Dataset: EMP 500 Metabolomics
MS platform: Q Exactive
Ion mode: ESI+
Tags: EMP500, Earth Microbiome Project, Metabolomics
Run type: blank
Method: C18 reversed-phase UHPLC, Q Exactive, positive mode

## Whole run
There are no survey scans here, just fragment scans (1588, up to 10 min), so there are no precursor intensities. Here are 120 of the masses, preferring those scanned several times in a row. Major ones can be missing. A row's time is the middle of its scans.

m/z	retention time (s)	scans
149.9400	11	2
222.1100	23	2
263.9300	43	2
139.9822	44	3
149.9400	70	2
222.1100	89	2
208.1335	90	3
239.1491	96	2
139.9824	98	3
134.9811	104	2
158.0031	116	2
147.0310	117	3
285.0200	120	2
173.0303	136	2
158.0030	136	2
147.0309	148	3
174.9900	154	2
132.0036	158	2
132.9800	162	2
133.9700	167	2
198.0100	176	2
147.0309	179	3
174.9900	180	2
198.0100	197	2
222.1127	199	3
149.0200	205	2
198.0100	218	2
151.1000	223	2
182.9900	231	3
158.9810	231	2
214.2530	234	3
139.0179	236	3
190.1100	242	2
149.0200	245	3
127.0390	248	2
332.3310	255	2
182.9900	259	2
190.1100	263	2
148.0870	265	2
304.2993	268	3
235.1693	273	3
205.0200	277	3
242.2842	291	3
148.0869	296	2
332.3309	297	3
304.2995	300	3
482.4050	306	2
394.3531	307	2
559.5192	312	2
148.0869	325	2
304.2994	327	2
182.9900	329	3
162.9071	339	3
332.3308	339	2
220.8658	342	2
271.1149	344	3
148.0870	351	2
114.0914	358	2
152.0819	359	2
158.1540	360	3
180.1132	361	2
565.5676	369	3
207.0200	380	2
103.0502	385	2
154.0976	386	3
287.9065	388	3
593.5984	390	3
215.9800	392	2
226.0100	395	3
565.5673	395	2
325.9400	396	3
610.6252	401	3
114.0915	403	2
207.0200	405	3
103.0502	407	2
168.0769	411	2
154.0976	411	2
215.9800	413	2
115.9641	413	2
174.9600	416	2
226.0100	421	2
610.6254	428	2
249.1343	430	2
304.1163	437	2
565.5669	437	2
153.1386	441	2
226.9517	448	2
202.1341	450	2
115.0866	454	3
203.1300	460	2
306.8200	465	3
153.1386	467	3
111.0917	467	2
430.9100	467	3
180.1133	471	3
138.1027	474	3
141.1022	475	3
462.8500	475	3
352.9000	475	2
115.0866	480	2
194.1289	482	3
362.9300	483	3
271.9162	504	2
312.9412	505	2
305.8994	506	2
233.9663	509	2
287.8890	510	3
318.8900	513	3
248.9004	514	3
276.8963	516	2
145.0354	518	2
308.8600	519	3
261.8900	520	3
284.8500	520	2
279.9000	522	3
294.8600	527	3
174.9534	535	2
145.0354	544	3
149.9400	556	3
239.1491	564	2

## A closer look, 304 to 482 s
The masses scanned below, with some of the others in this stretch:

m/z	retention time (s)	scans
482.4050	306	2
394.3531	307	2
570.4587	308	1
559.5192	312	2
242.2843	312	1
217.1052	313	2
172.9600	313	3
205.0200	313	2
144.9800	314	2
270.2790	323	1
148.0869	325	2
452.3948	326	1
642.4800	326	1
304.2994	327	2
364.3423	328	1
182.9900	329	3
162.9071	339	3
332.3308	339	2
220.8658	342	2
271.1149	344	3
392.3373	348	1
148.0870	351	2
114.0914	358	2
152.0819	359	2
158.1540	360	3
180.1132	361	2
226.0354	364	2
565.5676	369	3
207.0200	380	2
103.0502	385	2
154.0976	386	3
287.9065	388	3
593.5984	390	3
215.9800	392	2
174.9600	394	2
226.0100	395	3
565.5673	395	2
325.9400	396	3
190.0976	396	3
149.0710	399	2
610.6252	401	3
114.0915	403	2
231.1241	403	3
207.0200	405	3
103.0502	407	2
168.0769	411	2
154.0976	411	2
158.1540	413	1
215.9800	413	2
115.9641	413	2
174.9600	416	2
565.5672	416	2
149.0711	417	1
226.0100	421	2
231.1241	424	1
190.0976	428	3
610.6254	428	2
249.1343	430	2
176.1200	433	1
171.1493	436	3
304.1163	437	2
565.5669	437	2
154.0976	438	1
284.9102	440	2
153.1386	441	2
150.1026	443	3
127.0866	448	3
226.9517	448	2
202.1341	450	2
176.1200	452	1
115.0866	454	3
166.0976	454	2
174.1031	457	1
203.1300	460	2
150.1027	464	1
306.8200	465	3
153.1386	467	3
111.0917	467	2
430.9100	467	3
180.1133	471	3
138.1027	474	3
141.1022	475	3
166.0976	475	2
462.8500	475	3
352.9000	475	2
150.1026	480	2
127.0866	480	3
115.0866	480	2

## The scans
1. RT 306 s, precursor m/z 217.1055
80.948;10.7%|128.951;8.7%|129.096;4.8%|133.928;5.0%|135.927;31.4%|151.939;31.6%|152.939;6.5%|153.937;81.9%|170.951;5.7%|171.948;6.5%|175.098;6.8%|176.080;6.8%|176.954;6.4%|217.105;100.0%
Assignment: Reads as inorganic or metal-containing ion. Confidence 0.80.

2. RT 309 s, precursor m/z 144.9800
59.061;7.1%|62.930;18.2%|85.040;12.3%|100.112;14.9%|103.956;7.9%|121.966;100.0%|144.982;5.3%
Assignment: Reads as inorganic or metal-containing ion. This scan alone may not settle the call. Confidence 0.78.

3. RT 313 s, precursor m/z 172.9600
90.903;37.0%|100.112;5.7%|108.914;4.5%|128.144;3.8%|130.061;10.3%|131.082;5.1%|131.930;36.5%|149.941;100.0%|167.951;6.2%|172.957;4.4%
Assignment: Reads as inorganic or metal-containing ion. Confidence 0.80.

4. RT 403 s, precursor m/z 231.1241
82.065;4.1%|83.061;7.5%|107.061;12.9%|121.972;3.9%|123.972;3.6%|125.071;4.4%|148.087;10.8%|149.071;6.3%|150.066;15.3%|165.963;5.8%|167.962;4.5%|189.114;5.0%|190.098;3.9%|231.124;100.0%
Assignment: Ion C12H15N4O+, likely [M+H]+ of C12H14N4O; structure open. Confidence 0.95.
Candidates for C12H14N4O [M+H]+, with the chance of each: Cc1cc(-n2c(C)nc(C)cc2=O)nc(C)n1 (in silico): 0.06; Cc1cc(N2N=C(C3CC3)CC2=O)nc(C)n1: 0.04; none of these: 0.90
Annotated peaks: 231.124 precursor; 190.098 C10H12N3O+ (C2H3N lost); 189.114 C10H13N4+ (C2H2O lost); 150.066 C7H8N3O+ (C5H7N lost); 149.071 C8H9N2O+ (C4H6N2 lost); 148.087 C8H10N3+ (C4H5NO lost); 125.071 C6H9N2O+ (C6H6N2 lost); 107.061 C6H7N2+ (C6H8N2O lost); 83.061 C4H7N2+ (C8H8N2O lost); 82.065 C5H8N+ (C7H7N3O lost)

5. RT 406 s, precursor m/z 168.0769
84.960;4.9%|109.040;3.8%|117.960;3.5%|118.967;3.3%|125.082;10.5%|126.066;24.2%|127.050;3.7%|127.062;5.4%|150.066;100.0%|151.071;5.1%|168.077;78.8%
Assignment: Ion C7H10N3O2+, likely [M+H]+ of C7H9N3O2; structure open. Confidence 0.96.
Candidates for C7H9N3O2 [M+H]+, with the chance of each: N-(6-methoxypyrimidin-4-yl)acetamide, COc1cc(NC(C)=O)ncn1: 0.06; CC(=O)c1c(N)nc(C)[nH]c1=O (in silico): 0.04; N-(2-methyl-6-oxo-1H-pyrimidin-4-yl)acetamide, CC(=O)Nc1cc(=O)[nH]c(C)n1 (in silico): 0.03; none of these: 0.87
Annotated peaks: 168.077 precursor; 150.066 C7H8N3O+ (H2O lost); 126.066 C5H8N3O+ (C2H2O lost)

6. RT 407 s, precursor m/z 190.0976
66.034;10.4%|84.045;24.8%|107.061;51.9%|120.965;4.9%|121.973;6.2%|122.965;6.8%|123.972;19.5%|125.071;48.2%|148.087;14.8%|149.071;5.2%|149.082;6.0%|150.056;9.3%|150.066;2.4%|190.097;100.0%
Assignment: Ion C10H12N3O+, likely [M+H]+ of C10H11N3O; structure open. Confidence 0.92.
Candidates for C10H11N3O [M+H]+, with the chance of each: Cc1cc(C)n2c(=O)cc(C)nc2n1 (in silico): 0.20; none of these: 0.80
Annotated peaks: 190.097 precursor; 150.066 C7H8N3O+ (C3H4 lost); 149.071 C8H9N2O+ (C2H3N lost); 148.087 C8H10N3+ (C2H2O lost); 125.071 C6H9N2O+ (C4H3N lost); 107.061 C6H7N2+ (C4H5NO lost); 84.045 C4H6NO+ (C6H6N2 lost); 66.034 C4H4N+ (C6H8N2O lost)

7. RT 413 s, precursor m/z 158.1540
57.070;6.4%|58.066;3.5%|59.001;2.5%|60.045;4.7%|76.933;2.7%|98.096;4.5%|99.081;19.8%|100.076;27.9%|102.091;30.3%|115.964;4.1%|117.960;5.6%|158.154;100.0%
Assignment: Ion C9H20NO+, likely [M+H]+ of C9H19NO; structure open. Confidence 0.93.
Candidates for C9H19NO [M+H]+, with the chance of each: N,N-dibutylformamide, CCCCN(C=O)CCCC: 0.08; N-heptylacetamide, CCCCCCCNC(C)=O: 0.05; 3-methyl-N-propylpentanamide, CCCNC(=O)CC(C)CC: 0.05; none of these: 0.82
Annotated peaks: 158.154 precursor; 102.091 C5H12NO+ (C4H8 lost); 100.076 C5H10NO+ (C4H10 lost); 99.081 C6H11O+ (C3H9N lost); 98.096 C6H12N+ (C3H8O lost); 60.045 C2H6NO+ (C7H14 lost); 58.066 C3H8N+ (C6H12O lost); 57.070 C4H9+ (C5H11NO lost)

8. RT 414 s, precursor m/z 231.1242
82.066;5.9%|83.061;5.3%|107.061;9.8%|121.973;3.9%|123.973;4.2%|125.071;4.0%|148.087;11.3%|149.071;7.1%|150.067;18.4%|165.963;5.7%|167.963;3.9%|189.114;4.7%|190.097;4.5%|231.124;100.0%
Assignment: Ion C12H15N4O+, likely [M+H]+ of C12H14N4O; structure open. Confidence 0.95.
Candidates for C12H14N4O [M+H]+, with the chance of each: Cc1cc(-n2c(C)nc(C)cc2=O)nc(C)n1 (in silico): 0.06; Cc1cc(N2N=C(C3CC3)CC2=O)nc(C)n1: 0.04; none of these: 0.90
Annotated peaks: 231.124 precursor; 190.097 C10H12N3O+ (C2H3N lost); 189.114 C10H13N4+ (C2H2O lost); 150.067 C7H8N3O+ (C5H7N lost); 149.071 C8H9N2O+ (C4H6N2 lost); 148.087 C8H10N3+ (C4H5NO lost); 125.071 C6H9N2O+ (C6H6N2 lost); 107.061 C6H7N2+ (C6H8N2O lost); 83.061 C4H7N2+ (C8H8N2O lost); 82.066 C5H8N+ (C7H7N3O lost)

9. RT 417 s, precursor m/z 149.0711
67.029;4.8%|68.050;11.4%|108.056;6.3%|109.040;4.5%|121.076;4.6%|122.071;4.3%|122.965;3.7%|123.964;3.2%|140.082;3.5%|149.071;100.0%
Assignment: Ion formula probably C8H9N2O+. Confidence 0.86.
Annotated peaks: 149.071 precursor; 121.076 C7H9N2+ (CO lost); 109.040 C5H5N2O+ (C3H4 lost); 108.056 C7H8O+•; 68.050 C4H6N+ (C4H3NO lost); 67.029 C3H3N2+ (C5H6O lost)

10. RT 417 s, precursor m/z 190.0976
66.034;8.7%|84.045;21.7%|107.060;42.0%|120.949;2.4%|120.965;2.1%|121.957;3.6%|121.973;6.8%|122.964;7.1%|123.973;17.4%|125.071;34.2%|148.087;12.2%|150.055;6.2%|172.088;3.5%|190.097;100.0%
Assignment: Ion C10H12N3O+, likely [M+H]+ of C10H11N3O; structure open. Confidence 0.92.
Candidates for C10H11N3O [M+H]+, with the chance of each: Cc1cc(C)n2c(=O)cc(C)nc2n1 (in silico): 0.20; none of these: 0.80
Annotated peaks: 190.097 precursor; 172.088 C10H10N3+ (H2O lost); 148.087 C8H10N3+ (C2H2O lost); 125.071 C6H9N2O+ (C4H3N lost); 107.060 C6H7N2+ (C4H5NO lost); 84.045 C4H6NO+ (C6H6N2 lost); 66.034 C4H4N+ (C6H8N2O lost)

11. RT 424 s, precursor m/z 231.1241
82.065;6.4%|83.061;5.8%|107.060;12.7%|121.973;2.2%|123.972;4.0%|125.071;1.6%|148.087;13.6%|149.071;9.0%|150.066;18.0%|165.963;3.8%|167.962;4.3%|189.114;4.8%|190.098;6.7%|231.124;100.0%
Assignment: Ion formula C12H15N4O+; adduct and structure open. Confidence 0.97.
Annotated peaks: 231.124 precursor; 190.098 C10H12N3O+ (C2H3N lost); 189.114 C10H13N4+ (C2H2O lost); 150.066 C7H8N3O+ (C5H7N lost); 149.071 C8H9N2O+ (C4H6N2 lost); 148.087 C8H10N3+ (C4H5NO lost); 125.071 C6H9N2O+ (C6H6N2 lost); 107.060 C6H7N2+ (C6H8N2O lost); 83.061 C4H7N2+ (C8H8N2O lost); 82.065 C5H8N+ (C7H7N3O lost)

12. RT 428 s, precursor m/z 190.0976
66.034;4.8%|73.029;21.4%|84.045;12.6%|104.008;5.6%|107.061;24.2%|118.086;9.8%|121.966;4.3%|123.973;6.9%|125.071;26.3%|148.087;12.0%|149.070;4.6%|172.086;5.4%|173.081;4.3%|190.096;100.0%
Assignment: Ion formula C10H12N3O+; adduct and structure open. Confidence 0.99.
Candidates for C10H11N3O [M+H]+, with the chance of each: Cc1cc(C)n2c(=O)cc(C)nc2n1 (in silico): 0.12; none of these: 0.88
Annotated peaks: 190.096 precursor; 149.070 C8H9N2O+ (C2H3N lost); 148.087 C8H10N3+ (C2H2O lost); 125.071 C6H9N2O+ (C4H3N lost); 107.061 C6H7N2+ (C4H5NO lost); 84.045 C4H6NO+ (C6H6N2 lost); 66.034 C4H4N+ (C6H8N2O lost)

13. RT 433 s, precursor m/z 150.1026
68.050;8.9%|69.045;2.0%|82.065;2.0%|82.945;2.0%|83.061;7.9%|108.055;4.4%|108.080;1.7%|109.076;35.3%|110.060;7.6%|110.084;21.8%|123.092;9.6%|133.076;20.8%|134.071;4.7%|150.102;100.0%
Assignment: Ion formula C8H12N3+; adduct and structure open. Confidence 1.00.
Annotated peaks: 150.102 precursor; 134.071 C7H8N3+ (CH4 lost); 133.076 C8H9N2+ (NH3 lost); 123.092 C7H11N2+ (HCN lost); 109.076 C6H9N2+ (C2H3N lost); 108.080 C7H10N+ (CH2N2 lost); 108.055 C5H6N3+ (C3H6 lost); 83.061 C4H7N2+ (C4H5N lost); 82.065 C5H8N+ (C3H4N2 lost); 69.045 C3H5N2+ (C5H7N lost); 68.050 C4H6N+ (C4H6N2 lost)

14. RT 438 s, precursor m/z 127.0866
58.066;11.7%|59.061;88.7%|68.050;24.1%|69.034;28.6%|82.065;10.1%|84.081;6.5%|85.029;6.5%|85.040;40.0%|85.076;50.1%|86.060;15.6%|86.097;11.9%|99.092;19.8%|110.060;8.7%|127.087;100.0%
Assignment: Ion C6H11N2O+, likely [M+H]+ of C6H10N2O; structure open. Confidence 0.92.
Candidates for C6H10N2O [M+H]+, with the chance of each: 2,4-dimethyl-4,5-dihydro-1H-pyrimidin-6-one, CC1=NC(C)CC(=O)N1: 0.45; 2-methyl-1,4,5,6-tetrahydro-1,3-diazepin-7-one, CC1=NCCCC(=O)N1: 0.06; none of these: 0.49
Annotated peaks: 127.087 precursor; 110.060 C6H8NO+ (NH3 lost); 99.092 C5H11N2+ (CO lost); 86.060 C4H8NO+ (C2H3N lost); 85.076 C4H9N2+ (C2H2O lost); 85.040 C3H5N2O+ (C3H6 lost); 84.081 C5H10N+ (HNCO lost); 82.065 C5H8N+ (CH3NO lost); 69.034 C4H5O+ (C2H6N2 lost); 68.050 C4H6N+ (C2H5NO lost); 59.061 C2H7N2+ (C4H4O lost); 58.066 C3H8N+ (C3H3NO lost)

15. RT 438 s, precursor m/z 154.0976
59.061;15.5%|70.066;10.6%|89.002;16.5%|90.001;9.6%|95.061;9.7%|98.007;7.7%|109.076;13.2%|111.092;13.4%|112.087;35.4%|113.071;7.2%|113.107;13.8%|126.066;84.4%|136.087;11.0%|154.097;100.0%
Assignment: Ion C7H12N3O+, likely [M+H]+ of C7H11N3O; structure open. Confidence 0.86.
Candidates for C7H11N3O [M+H]+, with the chance of each: N-Acetylhistamine, CC(=O)NCCc1c[nH]cn1: 0.34; none of these: 0.66
Annotated peaks: 154.097 precursor; 136.087 C7H10N3+ (H2O lost); 126.066 C5H8N3O+ (C2H4 lost); 113.071 C5H9N2O+ (C2H3N lost); 112.087 C5H10N3+ (C2H2O lost); 111.092 C6H11N2+ (HNCO lost); 109.076 C6H9N2+ (CH3NO lost); 95.061 C5H7N2+ (C2H5NO lost); 70.066 C4H8N+ (C3H4N2O lost); 59.061 C2H7N2+ (C5H5NO lost)

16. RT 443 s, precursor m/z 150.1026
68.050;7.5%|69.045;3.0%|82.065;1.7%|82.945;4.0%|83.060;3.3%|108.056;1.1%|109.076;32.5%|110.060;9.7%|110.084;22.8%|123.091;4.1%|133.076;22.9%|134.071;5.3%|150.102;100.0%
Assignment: Ion formula C8H12N3+; adduct and structure open. Confidence 1.00.
Annotated peaks: 150.102 precursor; 134.071 C7H8N3+ (CH4 lost); 133.076 C8H9N2+ (NH3 lost); 123.091 C7H11N2+ (HCN lost); 109.076 C6H9N2+ (C2H3N lost); 83.060 C4H7N2+ (C4H5N lost); 82.065 C5H8N+ (C3H4N2 lost); 69.045 C3H5N2+ (C5H7N lost); 68.050 C4H6N+ (C4H6N2 lost)

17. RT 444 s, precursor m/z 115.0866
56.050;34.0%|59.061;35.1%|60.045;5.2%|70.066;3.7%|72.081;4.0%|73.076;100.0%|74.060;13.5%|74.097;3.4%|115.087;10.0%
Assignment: Ion C5H11N2O+, likely [M+H]+ of C5H10N2O; structure open. Confidence 0.90.
Candidates for C5H10N2O [M+H]+, with the chance of each: N-(1-aminopropylidene)acetamide, CCC(N)=NC(C)=O: 0.11; N-ethanimidoyl-N-methylacetamide, CC(=N)N(C)C(C)=O: 0.05; none of these: 0.84
Annotated peaks: 115.087 precursor; 74.060 C3H8NO+ (C2H3N lost); 73.076 C3H9N2+ (C2H2O lost); 60.045 C2H6NO+ (C3H5N lost); 59.061 C2H7N2+ (C3H4O lost); 56.050 C3H6N+ (C2H5NO lost)

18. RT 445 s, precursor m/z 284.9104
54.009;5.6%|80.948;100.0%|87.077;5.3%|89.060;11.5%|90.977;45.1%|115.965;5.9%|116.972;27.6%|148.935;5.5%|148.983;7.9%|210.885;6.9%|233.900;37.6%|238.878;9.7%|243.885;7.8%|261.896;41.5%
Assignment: Reads as inorganic or metal-containing ion. Confidence 0.80.

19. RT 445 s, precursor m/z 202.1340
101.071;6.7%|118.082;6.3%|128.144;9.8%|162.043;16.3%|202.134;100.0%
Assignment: Ion formula probably C12H16N3+. This scan alone may not settle the call.

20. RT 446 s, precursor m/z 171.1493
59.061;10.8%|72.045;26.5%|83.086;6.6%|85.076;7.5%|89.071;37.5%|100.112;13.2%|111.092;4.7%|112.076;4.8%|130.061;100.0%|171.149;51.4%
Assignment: Ion C9H19N2O+, likely [M+H]+ of C9H18N2O; structure open.

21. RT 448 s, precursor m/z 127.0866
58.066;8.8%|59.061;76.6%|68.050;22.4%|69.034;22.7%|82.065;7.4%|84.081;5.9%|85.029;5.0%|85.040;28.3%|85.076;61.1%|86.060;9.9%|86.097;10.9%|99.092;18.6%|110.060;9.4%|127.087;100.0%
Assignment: Ion formula C6H11N2O+; adduct and structure open. Confidence 1.00.
Annotated peaks: 127.087 precursor; 110.060 C6H8NO+ (NH3 lost); 99.092 C5H11N2+ (CO lost); 86.060 C4H8NO+ (C2H3N lost); 85.076 C4H9N2+ (C2H2O lost); 85.040 C3H5N2O+ (C3H6 lost); 84.081 C5H10N+ (HNCO lost); 82.065 C5H8N+ (CH3NO lost); 69.034 C4H5O+ (C2H6N2 lost); 68.050 C4H6N+ (C2H5NO lost); 59.061 C2H7N2+ (C4H4O lost); 58.066 C3H8N+ (C3H3NO lost)

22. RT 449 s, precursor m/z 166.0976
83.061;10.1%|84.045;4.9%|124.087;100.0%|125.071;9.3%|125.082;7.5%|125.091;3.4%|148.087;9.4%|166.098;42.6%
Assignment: Ion C8H12N3O+, likely [M+H]+ of C8H11N3O; structure open. Confidence 0.89.
Candidates for C8H11N3O [M+H]+, with the chance of each: N-(2,5-dimethylpyrimidin-4-yl)acetamide, CC(=O)Nc1nc(C)ncc1C (in silico): 0.09; CC(=O)Nc1cnc(C)nc1C (in silico): 0.04; CC(=O)Nc1nc(C)cnc1C (in silico): 0.04; none of these: 0.83
Annotated peaks: 166.098 precursor; 148.087 C8H10N3+ (H2O lost); 125.071 C6H9N2O+ (C2H3N lost); 124.087 C6H10N3+ (C2H2O lost); 84.045 C4H6NO+ (C4H6N2 lost); 83.061 C4H7N2+ (C4H5NO lost)

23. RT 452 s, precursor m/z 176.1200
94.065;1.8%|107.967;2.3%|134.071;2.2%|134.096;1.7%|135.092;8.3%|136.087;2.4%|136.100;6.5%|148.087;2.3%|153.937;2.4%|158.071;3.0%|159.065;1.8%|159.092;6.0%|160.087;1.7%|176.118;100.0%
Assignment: Ion formula C10H14N3+; adduct and structure open. Confidence 0.90.
Annotated peaks: 176.118 precursor; 160.087 C9H10N3+ (CH4 lost); 159.092 C10H11N2+ (NH3 lost); 148.087 C8H10N3+ (C2H4 lost); 136.100 C8H12N2+•; 136.087 C7H10N3+ (C3H4 lost); 135.092 C8H11N2+ (C2H3N lost); 134.096 C9H12N+ (CH2N2 lost); 134.071 C7H8N3+ (C3H6 lost); 94.065 C6H8N+ (C4H6N2 lost)

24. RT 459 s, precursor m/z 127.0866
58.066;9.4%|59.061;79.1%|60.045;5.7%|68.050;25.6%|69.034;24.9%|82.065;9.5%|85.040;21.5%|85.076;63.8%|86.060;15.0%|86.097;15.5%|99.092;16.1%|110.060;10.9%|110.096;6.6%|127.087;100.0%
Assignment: Ion formula C6H11N2O+; adduct and structure open. Confidence 1.00.
Annotated peaks: 127.087 precursor; 110.060 C6H8NO+ (NH3 lost); 99.092 C5H11N2+ (CO lost); 86.060 C4H8NO+ (C2H3N lost); 85.076 C4H9N2+ (C2H2O lost); 85.040 C3H5N2O+ (C3H6 lost); 82.065 C5H8N+ (CH3NO lost); 69.034 C4H5O+ (C2H6N2 lost); 68.050 C4H6N+ (C2H5NO lost); 60.045 C2H6NO+ (C4H5N lost); 59.061 C2H7N2+ (C4H4O lost); 58.066 C3H8N+ (C3H3NO lost)

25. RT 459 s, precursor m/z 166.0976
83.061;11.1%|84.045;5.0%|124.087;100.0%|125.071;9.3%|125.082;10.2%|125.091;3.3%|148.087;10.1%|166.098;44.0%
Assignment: Ion C8H12N3O+, likely [M+H]+ of C8H11N3O; structure open. Confidence 0.89.
Candidates for C8H11N3O [M+H]+, with the chance of each: N-(2,5-dimethylpyrimidin-4-yl)acetamide, CC(=O)Nc1nc(C)ncc1C (in silico): 0.09; CC(=O)Nc1cnc(C)nc1C (in silico): 0.04; CC(=O)Nc1nc(C)cnc1C (in silico): 0.04; none of these: 0.83
Annotated peaks: 166.098 precursor; 148.087 C8H10N3+ (H2O lost); 125.071 C6H9N2O+ (C2H3N lost); 124.087 C6H10N3+ (C2H2O lost); 84.045 C4H6NO+ (C4H6N2 lost); 83.061 C4H7N2+ (C4H5NO lost)

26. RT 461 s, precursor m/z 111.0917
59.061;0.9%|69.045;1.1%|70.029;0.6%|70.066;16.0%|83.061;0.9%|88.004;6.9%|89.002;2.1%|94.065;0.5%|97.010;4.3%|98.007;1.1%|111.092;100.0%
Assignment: Ion formula C6H11N2+; adduct and structure open. Confidence 1.00.
Annotated peaks: 111.092 precursor; 83.061 C4H7N2+ (C2H4 lost); 70.066 C4H8N+ (C2H3N lost); 69.045 C3H5N2+ (C3H6 lost); 59.061 C2H7N2+ (C4H4 lost)

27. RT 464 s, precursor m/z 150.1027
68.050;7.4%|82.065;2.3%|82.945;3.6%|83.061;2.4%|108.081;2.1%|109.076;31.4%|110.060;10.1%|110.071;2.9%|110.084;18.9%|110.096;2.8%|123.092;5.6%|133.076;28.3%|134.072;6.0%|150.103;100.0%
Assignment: Ion formula C8H12N3+; adduct and structure open. Confidence 1.00.
Annotated peaks: 150.103 precursor; 134.072 C7H8N3+ (CH4 lost); 133.076 C8H9N2+ (NH3 lost); 123.092 C7H11N2+ (HCN lost); 110.096 C7H12N+ (CN2 lost); 110.071 C5H8N3+ (C3H4 lost); 109.076 C6H9N2+ (C2H3N lost); 108.081 C7H10N+ (CH2N2 lost); 83.061 C4H7N2+ (C4H5N lost); 82.065 C5H8N+ (C3H4N2 lost); 68.050 C4H6N+ (C4H6N2 lost)

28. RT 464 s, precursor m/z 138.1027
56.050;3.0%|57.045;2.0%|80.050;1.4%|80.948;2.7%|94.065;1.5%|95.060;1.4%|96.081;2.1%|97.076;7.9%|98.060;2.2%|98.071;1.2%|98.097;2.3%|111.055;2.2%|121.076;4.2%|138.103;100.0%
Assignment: Ion formula probably C7H12N3+. Confidence 0.80.
Annotated peaks: 138.103 precursor; 121.076 C7H9N2+ (NH3 lost); 98.097 C6H12N+ (CN2 lost); 98.071 C4H8N3+ (C3H4 lost); 97.076 C5H9N2+ (C2H3N lost); 96.081 C6H10N+ (CH2N2 lost); 95.060 C5H7N2+ (C2H5N lost); 94.065 C6H8N+ (CH4N2 lost); 80.050 C5H6N+ (C2H6N2 lost); 57.045 C2H5N2+ (C5H7N lost); 56.050 C3H6N+ (C4H6N2 lost)

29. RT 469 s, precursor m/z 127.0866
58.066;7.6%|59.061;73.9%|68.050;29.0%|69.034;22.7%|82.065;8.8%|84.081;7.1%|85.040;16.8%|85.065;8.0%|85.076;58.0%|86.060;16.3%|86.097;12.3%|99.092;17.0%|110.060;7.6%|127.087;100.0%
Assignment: Ion C6H11N2O+, likely [M+H]+ of C6H10N2O; structure open. Confidence 0.91.
Candidates for C6H10N2O [M+H]+, with the chance of each: 2,4-dimethyl-4,5-dihydro-1H-pyrimidin-6-one, CC1=NC(C)CC(=O)N1: 0.45; 2-methyl-1,4,5,6-tetrahydro-1,3-diazepin-7-one, CC1=NCCCC(=O)N1: 0.06; none of these: 0.49
Annotated peaks: 127.087 precursor; 110.060 C6H8NO+ (NH3 lost); 99.092 C5H11N2+ (CO lost); 86.060 C4H8NO+ (C2H3N lost); 85.076 C4H9N2+ (C2H2O lost); 85.065 C5H9O+ (CH2N2 lost); 85.040 C3H5N2O+ (C3H6 lost); 84.081 C5H10N+ (HNCO lost); 82.065 C5H8N+ (CH3NO lost); 69.034 C4H5O+ (C2H6N2 lost); 68.050 C4H6N+ (C2H5NO lost); 59.061 C2H7N2+ (C4H4O lost); 58.066 C3H8N+ (C3H3NO lost)

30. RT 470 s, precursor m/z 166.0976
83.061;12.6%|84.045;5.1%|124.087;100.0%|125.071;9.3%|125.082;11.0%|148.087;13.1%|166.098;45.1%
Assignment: Ion C8H12N3O+, likely [M+H]+ of C8H11N3O; structure open. Confidence 0.89.
Candidates for C8H11N3O [M+H]+, with the chance of each: N-(2,5-dimethylpyrimidin-4-yl)acetamide, CC(=O)Nc1nc(C)ncc1C (in silico): 0.09; CC(=O)Nc1cnc(C)nc1C (in silico): 0.04; CC(=O)Nc1nc(C)cnc1C (in silico): 0.04; none of these: 0.83
Annotated peaks: 166.098 precursor; 148.087 C8H10N3+ (H2O lost); 125.071 C6H9N2O+ (C2H3N lost); 124.087 C6H10N3+ (C2H2O lost); 84.045 C4H6NO+ (C4H6N2 lost); 83.061 C4H7N2+ (C4H5NO lost)

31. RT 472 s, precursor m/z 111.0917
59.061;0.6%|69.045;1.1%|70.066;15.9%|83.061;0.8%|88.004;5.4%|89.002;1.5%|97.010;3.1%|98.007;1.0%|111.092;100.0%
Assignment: Ion formula C6H11N2+; adduct and structure open. Confidence 1.00.
Annotated peaks: 111.092 precursor; 83.061 C4H7N2+ (C2H4 lost); 70.066 C4H8N+ (C2H3N lost); 69.045 C3H5N2+ (C3H6 lost)

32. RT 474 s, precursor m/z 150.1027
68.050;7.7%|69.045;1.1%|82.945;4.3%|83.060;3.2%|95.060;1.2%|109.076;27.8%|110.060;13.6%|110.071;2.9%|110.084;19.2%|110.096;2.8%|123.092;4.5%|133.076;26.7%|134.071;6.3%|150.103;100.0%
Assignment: Ion formula C8H12N3+; adduct and structure open. Confidence 1.00.
Annotated peaks: 150.103 precursor; 134.071 C7H8N3+ (CH4 lost); 133.076 C8H9N2+ (NH3 lost); 123.092 C7H11N2+ (HCN lost); 110.096 C7H12N+ (CN2 lost); 110.071 C5H8N3+ (C3H4 lost); 109.076 C6H9N2+ (C2H3N lost); 95.060 C5H7N2+ (C3H5N lost); 83.060 C4H7N2+ (C4H5N lost); 69.045 C3H5N2+ (C5H7N lost); 68.050 C4H6N+ (C4H6N2 lost)

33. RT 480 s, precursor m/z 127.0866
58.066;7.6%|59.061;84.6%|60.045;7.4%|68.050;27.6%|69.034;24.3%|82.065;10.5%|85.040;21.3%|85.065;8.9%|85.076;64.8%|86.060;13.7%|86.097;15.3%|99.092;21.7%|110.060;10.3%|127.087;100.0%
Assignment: Ion formula C6H11N2O+; adduct and structure open. Confidence 1.00.
Annotated peaks: 127.087 precursor; 110.060 C6H8NO+ (NH3 lost); 99.092 C5H11N2+ (CO lost); 86.060 C4H8NO+ (C2H3N lost); 85.076 C4H9N2+ (C2H2O lost); 85.065 C5H9O+ (CH2N2 lost); 85.040 C3H5N2O+ (C3H6 lost); 82.065 C5H8N+ (CH3NO lost); 69.034 C4H5O+ (C2H6N2 lost); 68.050 C4H6N+ (C2H5NO lost); 60.045 C2H6NO+ (C4H5N lost); 59.061 C2H7N2+ (C4H4O lost); 58.066 C3H8N+ (C3H3NO lost)

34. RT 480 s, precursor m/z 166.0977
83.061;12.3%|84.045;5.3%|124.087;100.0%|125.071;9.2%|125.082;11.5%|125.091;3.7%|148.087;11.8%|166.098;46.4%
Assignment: Ion formula C8H12N3O+; adduct and structure open. Confidence 0.99.
Annotated peaks: 166.098 precursor; 148.087 C8H10N3+ (H2O lost); 125.071 C6H9N2O+ (C2H3N lost); 124.087 C6H10N3+ (C2H2O lost); 84.045 C4H6NO+ (C4H6N2 lost); 83.061 C4H7N2+ (C4H5NO lost)

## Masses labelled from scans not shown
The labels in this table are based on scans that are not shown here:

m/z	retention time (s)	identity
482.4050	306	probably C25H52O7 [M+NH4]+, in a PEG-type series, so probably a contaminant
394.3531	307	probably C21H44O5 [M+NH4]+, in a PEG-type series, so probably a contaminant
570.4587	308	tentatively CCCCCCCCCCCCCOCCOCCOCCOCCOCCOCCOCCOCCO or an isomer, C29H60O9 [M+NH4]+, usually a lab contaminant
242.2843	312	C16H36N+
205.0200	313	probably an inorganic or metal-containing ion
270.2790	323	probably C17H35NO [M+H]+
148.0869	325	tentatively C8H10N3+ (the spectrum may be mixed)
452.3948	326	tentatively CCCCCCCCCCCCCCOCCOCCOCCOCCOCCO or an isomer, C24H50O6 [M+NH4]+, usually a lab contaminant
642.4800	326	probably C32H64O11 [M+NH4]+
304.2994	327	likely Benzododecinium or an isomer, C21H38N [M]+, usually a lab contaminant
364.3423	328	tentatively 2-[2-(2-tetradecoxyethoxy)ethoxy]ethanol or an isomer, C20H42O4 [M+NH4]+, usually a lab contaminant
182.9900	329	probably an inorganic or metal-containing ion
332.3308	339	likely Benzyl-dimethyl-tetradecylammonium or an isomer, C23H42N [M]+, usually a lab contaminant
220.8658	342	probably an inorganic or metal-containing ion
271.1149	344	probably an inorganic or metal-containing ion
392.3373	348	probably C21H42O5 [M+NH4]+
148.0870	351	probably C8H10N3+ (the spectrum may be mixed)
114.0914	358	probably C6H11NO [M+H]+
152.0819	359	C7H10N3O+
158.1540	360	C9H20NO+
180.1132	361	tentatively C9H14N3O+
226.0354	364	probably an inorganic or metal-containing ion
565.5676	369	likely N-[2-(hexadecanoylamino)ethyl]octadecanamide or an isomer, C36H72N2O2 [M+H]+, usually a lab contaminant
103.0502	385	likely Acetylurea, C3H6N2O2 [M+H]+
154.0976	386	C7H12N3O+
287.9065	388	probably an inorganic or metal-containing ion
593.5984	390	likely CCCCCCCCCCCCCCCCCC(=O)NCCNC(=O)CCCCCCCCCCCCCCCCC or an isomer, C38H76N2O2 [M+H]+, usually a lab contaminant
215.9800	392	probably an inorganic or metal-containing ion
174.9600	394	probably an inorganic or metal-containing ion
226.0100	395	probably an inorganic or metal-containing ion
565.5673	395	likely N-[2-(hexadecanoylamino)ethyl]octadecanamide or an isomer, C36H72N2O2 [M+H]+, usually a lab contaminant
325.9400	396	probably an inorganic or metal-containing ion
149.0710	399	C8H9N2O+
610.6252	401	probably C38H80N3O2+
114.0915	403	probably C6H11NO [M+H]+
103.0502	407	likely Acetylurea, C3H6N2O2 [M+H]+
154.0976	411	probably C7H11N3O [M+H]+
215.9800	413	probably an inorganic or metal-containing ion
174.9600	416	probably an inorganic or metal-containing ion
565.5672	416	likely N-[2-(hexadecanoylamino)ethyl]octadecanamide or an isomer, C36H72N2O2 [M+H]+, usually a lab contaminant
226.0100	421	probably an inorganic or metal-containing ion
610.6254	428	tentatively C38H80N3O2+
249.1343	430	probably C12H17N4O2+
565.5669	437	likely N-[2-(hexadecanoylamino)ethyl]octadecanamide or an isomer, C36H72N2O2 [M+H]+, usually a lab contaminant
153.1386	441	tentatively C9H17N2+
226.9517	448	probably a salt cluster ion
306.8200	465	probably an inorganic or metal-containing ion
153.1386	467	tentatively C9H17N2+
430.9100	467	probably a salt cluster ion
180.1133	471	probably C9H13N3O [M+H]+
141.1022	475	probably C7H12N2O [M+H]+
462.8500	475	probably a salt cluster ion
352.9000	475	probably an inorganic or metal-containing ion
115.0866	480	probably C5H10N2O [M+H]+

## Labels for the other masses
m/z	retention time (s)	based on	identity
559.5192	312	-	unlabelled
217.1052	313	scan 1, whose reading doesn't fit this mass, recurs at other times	unlabelled (perhaps background, or a peak's tail)
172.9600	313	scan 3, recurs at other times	probably an inorganic or metal-containing ion (perhaps background, or a peak's tail)
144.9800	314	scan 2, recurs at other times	probably an inorganic or metal-containing ion (perhaps background, or a peak's tail)
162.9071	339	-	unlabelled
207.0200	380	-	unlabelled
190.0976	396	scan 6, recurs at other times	probably C10H11N3O [M+H]+ (perhaps background, or a peak's tail)
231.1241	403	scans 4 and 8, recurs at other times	probably C12H14N4O [M+H]+ (perhaps background, or a peak's tail)
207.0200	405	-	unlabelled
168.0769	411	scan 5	probably C7H9N3O2 [M+H]+
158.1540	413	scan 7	probably C9H19NO [M+H]+
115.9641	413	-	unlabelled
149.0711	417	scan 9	tentatively C8H9N2O+
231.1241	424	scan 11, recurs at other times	C12H15N4O+ (perhaps background, or a peak's tail)
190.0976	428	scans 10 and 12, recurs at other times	probably C10H11N3O [M+H]+ (perhaps background, or a peak's tail)
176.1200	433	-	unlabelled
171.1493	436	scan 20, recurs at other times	probably C9H18N2O [M+H]+ (perhaps background, or a peak's tail)
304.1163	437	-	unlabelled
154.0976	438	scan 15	probably C7H11N3O [M+H]+
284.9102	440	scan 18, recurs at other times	probably an inorganic or metal-containing ion (perhaps background, or a peak's tail)
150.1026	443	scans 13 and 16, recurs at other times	C8H12N3+ (perhaps background, or a peak's tail)
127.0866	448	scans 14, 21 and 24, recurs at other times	probably C6H10N2O [M+H]+ (perhaps background, or a peak's tail)
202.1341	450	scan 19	tentatively C12H16N3+
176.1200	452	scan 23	C10H14N3+
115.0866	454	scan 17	probably C5H10N2O [M+H]+
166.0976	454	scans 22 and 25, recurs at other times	probably C8H11N3O [M+H]+ (perhaps background, or a peak's tail)
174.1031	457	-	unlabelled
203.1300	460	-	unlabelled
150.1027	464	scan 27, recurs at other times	C8H12N3+ (perhaps background, or a peak's tail)
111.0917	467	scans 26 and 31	C6H11N2+
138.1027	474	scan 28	tentatively C7H12N3+
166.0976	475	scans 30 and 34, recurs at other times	probably C8H11N3O [M+H]+ (perhaps background, or a peak's tail)
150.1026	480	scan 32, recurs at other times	C8H12N3+ (perhaps background, or a peak's tail)
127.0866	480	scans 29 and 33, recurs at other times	probably C6H10N2O [M+H]+ (perhaps background, or a peak's tail)